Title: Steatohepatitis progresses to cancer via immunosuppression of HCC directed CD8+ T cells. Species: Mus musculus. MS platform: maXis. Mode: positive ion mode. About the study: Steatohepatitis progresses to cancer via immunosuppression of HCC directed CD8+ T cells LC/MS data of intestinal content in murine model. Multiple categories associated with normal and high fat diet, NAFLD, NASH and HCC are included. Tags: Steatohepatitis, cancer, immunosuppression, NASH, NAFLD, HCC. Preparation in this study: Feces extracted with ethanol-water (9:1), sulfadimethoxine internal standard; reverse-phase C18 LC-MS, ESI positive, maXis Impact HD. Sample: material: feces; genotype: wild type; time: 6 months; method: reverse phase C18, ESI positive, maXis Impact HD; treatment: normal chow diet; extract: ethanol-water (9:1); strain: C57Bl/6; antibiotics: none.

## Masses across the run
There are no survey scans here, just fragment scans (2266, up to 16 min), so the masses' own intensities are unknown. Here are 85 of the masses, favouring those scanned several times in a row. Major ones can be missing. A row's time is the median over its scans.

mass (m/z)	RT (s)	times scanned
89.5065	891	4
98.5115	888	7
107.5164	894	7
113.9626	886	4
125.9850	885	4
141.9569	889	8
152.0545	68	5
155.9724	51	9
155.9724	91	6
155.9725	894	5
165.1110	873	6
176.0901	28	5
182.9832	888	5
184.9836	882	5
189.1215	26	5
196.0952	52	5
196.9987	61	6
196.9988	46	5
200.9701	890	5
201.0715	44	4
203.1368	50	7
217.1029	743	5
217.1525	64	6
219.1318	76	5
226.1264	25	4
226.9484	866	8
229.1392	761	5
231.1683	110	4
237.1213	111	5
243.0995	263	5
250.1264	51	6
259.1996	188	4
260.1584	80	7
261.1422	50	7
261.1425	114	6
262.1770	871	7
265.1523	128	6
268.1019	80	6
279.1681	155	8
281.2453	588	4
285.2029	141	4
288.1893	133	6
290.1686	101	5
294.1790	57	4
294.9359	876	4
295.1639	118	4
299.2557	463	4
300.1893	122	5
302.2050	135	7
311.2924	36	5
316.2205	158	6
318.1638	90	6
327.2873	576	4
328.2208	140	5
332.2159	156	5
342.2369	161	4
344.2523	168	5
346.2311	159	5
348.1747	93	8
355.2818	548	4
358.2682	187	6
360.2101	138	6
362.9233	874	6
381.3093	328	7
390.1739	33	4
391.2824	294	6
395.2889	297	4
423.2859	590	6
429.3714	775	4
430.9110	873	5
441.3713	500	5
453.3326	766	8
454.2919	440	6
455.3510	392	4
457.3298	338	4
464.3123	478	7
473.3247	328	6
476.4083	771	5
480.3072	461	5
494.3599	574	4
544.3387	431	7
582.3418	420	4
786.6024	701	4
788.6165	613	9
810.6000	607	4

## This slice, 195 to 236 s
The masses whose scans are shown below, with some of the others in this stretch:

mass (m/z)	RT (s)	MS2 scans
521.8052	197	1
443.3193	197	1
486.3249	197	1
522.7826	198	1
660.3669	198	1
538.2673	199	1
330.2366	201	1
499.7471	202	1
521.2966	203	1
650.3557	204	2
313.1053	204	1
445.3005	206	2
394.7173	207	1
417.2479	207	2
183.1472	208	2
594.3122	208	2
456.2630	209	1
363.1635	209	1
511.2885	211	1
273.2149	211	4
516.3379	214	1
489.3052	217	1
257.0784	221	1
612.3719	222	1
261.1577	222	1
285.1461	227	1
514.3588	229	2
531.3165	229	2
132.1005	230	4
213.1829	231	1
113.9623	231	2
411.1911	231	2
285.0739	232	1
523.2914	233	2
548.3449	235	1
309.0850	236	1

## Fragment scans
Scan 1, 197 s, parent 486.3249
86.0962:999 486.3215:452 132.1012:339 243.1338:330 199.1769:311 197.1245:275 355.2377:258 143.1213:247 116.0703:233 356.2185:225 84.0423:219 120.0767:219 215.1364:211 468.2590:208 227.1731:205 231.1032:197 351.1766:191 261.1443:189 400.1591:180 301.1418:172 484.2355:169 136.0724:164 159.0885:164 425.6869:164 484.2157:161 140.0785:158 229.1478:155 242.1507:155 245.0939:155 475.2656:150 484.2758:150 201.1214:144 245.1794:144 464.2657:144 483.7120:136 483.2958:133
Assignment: Low-mass fragments fit 132.1012 C6H14NO2+, 116.0703 C5H10NO2+, 86.0962 C5H12N+. Possible markers: 86.0962 (leucine or isoleucine immonium). No formula scored well. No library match.

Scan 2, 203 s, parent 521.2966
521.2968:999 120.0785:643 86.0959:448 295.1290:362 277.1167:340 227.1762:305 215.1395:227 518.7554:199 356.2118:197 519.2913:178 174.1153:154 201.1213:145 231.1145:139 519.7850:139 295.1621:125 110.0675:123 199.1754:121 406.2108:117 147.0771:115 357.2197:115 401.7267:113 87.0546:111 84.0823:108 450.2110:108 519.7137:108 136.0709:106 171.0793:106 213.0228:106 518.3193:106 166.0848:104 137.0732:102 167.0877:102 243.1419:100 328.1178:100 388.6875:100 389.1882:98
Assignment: Low-mass fragments fit 87.0546 C3H7N2O+, 86.0959 C5H12N+. Possible markers: 86.0959 (leucine or isoleucine immonium). No formula scored well. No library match.

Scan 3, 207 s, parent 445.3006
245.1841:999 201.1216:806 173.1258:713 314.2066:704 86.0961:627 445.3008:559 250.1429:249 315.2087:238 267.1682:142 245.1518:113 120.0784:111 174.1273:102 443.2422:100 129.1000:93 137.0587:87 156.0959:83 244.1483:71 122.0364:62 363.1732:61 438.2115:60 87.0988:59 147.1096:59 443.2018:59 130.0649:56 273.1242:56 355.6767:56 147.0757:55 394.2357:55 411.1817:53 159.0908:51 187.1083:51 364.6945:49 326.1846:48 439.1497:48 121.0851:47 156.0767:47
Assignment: Low-mass fragments fit 130.0649 C9H8N+, 86.0961 C5H12N+. Possible markers: 86.0961 (leucine or isoleucine immonium). No formula scored well. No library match.

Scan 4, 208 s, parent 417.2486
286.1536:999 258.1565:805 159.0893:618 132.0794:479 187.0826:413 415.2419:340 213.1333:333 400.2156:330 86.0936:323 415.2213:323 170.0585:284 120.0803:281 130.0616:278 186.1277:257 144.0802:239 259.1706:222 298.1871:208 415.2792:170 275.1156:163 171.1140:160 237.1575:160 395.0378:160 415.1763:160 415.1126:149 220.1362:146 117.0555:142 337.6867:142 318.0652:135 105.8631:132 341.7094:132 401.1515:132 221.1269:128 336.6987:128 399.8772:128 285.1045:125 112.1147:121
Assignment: Low-mass fragments fit 144.0802 C10H10N+, 132.0794 C9H10N+, 120.0803 C8H10N+. Possible markers: 120.0803 (phenylalanine immonium). No formula scored well. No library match.

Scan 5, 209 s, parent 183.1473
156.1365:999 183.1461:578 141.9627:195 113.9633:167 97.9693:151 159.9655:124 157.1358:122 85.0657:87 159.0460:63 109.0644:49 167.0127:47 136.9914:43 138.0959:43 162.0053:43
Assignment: C10H19N2O+; most likely C10H18N2O as [M+H]+. No structure assigned. This scan alone may not settle the call. Confidence 0.79.
Fragment ions:
109.0644 C7H9O+ (loss of C3H10N2)
156.1365 C9H18NO+ (loss of HCN)
183.1461 precursor

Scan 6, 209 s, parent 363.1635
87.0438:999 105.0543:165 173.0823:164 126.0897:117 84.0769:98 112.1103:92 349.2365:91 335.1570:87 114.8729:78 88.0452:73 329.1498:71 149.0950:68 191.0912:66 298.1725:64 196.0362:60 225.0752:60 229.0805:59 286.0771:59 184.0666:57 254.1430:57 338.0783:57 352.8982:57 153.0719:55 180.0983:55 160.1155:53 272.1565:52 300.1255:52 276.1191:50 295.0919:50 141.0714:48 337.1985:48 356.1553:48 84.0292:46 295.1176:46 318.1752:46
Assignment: [M+H]+ of C16H26O9, probably CC(O)CC(=O)OC(C)CC(=O)OC(C)CC(=O)OC(C)CC(=O)O. Confidence 0.71.
Possible structures for C16H26O9 [M+H]+ (probability):
0.71 CC(O)CC(=O)OC(C)CC(=O)OC(C)CC(=O)OC(C)CC(=O)O
0.29 other
Fragment ions:
87.0438 C4H7O2+
105.0543 C4H9O3+
149.0950 C10H13O+

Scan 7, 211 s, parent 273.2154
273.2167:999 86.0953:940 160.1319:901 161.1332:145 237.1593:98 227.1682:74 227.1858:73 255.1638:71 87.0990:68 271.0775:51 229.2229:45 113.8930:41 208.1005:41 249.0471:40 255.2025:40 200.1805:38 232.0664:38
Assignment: C14H29N2O3+; most likely C14H28N2O3 as [M+H]+. No structure assigned. Confidence 0.79. Class: Carboxylic acids and derivatives.
Fragment ions:
86.0953 C5H12N+ (loss of C9H17NO3)
160.1319 C8H18NO2+ (loss of C6H11NO)
273.2167 precursor

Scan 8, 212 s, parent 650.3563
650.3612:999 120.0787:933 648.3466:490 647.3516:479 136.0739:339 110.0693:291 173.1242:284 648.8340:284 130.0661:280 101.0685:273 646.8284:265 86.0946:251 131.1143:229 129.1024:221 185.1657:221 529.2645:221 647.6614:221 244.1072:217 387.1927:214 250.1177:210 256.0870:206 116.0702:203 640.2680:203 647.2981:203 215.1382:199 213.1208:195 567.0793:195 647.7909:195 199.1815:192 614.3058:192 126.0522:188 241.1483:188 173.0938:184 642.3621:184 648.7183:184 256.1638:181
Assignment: Low-mass fragments fit 116.0702 C5H10NO2+, 86.0946 C5H12N+. Possible markers: 86.0946 (leucine or isoleucine immonium). No formula scored well. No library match.

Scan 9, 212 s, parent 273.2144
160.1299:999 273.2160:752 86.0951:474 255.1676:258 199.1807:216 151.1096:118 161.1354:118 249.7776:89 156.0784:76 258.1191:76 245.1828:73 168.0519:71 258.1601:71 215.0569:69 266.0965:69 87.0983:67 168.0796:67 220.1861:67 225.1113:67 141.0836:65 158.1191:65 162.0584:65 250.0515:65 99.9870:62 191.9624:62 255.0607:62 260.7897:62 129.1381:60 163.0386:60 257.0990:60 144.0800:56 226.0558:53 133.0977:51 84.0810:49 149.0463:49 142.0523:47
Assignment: Ion formula C14H29N2O3+; adduct and structure open. This scan alone may not settle the call.

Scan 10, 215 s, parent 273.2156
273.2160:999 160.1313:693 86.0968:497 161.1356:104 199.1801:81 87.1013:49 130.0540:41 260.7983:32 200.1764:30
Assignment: C14H29N2O3+; most likely C14H28N2O3 as [M+H]+. No structure assigned. This scan alone may not settle the call. Confidence 0.84.
Fragment ions:
160.1313 C8H18NO2+ (loss of C6H11NO)
199.1801 C11H23N2O+ (loss of C3H6O2)
273.2160 precursor

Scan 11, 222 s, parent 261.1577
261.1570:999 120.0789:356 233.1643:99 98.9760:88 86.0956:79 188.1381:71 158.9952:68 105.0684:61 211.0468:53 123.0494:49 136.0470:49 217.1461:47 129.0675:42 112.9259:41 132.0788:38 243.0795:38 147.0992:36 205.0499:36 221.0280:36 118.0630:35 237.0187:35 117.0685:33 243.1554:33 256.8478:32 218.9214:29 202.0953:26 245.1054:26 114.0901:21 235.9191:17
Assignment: Best ion formula, uncertain: C15H21N2O2+.

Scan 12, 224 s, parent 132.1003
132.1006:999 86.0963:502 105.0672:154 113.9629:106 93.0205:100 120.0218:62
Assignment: C6H14NO2+; most likely C6H13NO2 as [M+H]+. No structure assigned. This scan alone may not settle the call. Confidence 0.80.
Possible structures for C6H13NO2 [M+H]+ (probability):
0.24 Isoleucine, CCC(C)C(N)C(=O)O
0.03 Leucine, CC(C)CC(N)C(=O)O
0.73 other
Fragment ions:
86.0963 C5H12N+ (loss of CH2O2)
132.1006 precursor

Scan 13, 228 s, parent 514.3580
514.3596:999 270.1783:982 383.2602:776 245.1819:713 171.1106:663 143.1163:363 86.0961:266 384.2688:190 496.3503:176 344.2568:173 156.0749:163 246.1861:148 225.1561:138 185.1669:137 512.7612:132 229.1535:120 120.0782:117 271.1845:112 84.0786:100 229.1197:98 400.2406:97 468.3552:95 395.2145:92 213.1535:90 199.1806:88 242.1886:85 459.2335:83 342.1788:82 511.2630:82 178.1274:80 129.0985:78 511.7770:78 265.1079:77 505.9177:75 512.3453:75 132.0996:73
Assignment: Low-mass fragments fit 156.0749 C6H10N3O2+, 86.0961 C5H12N+. Possible markers: 86.0961 (leucine or isoleucine immonium). Ranked ion formulas (unconfirmed): C25H48N5O6+, score 0.27. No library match.

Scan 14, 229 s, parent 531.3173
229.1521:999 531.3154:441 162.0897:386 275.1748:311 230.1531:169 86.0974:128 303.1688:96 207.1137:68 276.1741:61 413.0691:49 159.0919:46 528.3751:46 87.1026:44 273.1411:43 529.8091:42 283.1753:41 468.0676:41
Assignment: Best ion formula, uncertain: C28H43N4O6+. Confidence 0.61.
Possible structures for C28H42N4O6 [M+H]+ (probability):
0.14 CC(=CO)C(=O)C(CC(C)C)NC(=O)CNC(=O)C(CC(C)C)NC(=O)C(CCc1ccccc1)NC=O
0.08 CCC(C)C(NC(=O)C(CCc1ccccc1)NC=O)C(=O)NCC(=O)NC(CC(C)C)C(=O)C1(C)CO1
0.78 other
Fragment ions:
162.0897 C10H12NO+
207.1137 C16H15+
229.1521 C11H21N2O3+
273.1411 C12H21N2O5+
275.1748 C16H23N2O2+
276.1741 C20H22N+
303.1688 C17H23N2O3+
531.3154 precursor

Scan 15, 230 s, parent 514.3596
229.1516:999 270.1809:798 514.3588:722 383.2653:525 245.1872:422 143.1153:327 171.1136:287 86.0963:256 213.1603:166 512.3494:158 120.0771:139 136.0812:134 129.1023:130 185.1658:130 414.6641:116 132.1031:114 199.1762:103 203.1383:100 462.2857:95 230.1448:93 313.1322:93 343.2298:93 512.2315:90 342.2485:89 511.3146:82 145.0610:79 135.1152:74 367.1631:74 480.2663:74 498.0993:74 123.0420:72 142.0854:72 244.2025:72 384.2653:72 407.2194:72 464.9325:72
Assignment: C25H48N5O6+; most likely C25H47N5O6 as [M+H]+. No structure assigned. This scan alone may not settle the call. Confidence 0.92.
Fragment ions:
86.0963 C5H12N+
123.0420 C7H7O2+
135.1152 C10H15+
142.0854 C7H12NO2+
203.1383 C9H19N2O3+
229.1516 C11H21N2O3+
244.2025 C17H26N+
245.1872 C17H25O+
343.2298 C16H31N4O4+ (loss of C9H17NO2)
383.2653 C24H35N2O2+
514.3588 precursor

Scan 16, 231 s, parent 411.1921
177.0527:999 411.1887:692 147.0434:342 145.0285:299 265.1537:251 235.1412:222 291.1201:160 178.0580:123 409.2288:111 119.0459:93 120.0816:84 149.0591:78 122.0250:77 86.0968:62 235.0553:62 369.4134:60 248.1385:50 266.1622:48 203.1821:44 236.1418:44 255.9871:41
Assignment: [M+H]+ of C23H26N2O5; best candidate, uncertain: COc1cc(C=CC(=O)NCCCCNC(=O)C=Cc2ccc(O)cc2)ccc1O. Confidence 0.50. Class: Cinnamic acids and derivatives.
Possible structures for C23H26N2O5 [M+H]+ (probability):
0.50 COc1cc(C=CC(=O)NCCCCNC(=O)C=Cc2ccc(O)cc2)ccc1O
0.04 Coumaroyl feruloylputrescine, COc1cc(C=CC(=O)N(CCCCN)C(=O)C=Cc2ccc(O)cc2)ccc1O
0.46 other
Fragment ions:
86.0968 C5H12N+
147.0434 C9H7O2+
149.0591 C9H9O2+
177.0527 C10H9O3+
235.1412 C13H19N2O2+ (loss of C10H8O3)
265.1537 C14H21N2O3+ (loss of C9H6O2)
291.1201 C16H19O5+ (loss of C7H8N2)
411.1887 precursor

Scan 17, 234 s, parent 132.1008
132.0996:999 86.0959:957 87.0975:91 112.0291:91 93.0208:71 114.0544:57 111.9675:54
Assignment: C6H14NO2+; most likely C6H13NO2 as [M+H]+. No structure assigned. This scan alone may not settle the call. Confidence 0.92.
Possible structures for C6H13NO2 [M+H]+ (probability):
0.41 Leucine, CC(C)CC(N)C(=O)O
0.08 Isoleucine, CCC(C)C(N)C(=O)O
0.51 other
Fragment ions:
86.0959 C5H12N+ (loss of CH2O2)
132.0996 precursor

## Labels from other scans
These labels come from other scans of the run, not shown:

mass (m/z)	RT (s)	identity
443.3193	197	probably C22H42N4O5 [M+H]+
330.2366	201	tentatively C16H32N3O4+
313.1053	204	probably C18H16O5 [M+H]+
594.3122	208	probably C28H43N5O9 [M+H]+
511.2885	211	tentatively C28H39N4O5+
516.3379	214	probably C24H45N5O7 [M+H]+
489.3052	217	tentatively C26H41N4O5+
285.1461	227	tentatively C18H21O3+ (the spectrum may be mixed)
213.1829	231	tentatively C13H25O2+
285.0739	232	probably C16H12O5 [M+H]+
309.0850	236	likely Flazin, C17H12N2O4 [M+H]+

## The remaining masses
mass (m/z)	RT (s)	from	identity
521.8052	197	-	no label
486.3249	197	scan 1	no label
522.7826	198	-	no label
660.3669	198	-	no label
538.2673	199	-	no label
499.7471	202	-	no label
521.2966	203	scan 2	no label
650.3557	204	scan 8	no label
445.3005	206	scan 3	no label
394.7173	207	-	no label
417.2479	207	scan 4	no label
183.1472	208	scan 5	probably C10H18N2O [M+H]+
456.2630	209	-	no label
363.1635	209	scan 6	likely CC(O)CC(=O)OC(C)CC(=O)OC(C)CC(=O)OC(C)CC(=O)O, C16H26O9 [M+H]+
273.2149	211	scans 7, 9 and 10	probably C14H28N2O3 [M+H]+
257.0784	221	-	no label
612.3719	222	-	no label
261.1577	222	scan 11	tentatively C15H21N2O2+
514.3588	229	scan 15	probably C25H47N5O6 [M+H]+
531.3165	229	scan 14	tentatively C28H43N4O6+
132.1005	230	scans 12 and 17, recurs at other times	probably C6H13NO2 [M+H]+ (perhaps background, or a peak's tail)
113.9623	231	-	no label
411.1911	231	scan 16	tentatively COc1cc(C=CC(=O)NCCCCNC(=O)C=Cc2ccc(O)cc2)ccc1O, C23H26N2O5 [M+H]+
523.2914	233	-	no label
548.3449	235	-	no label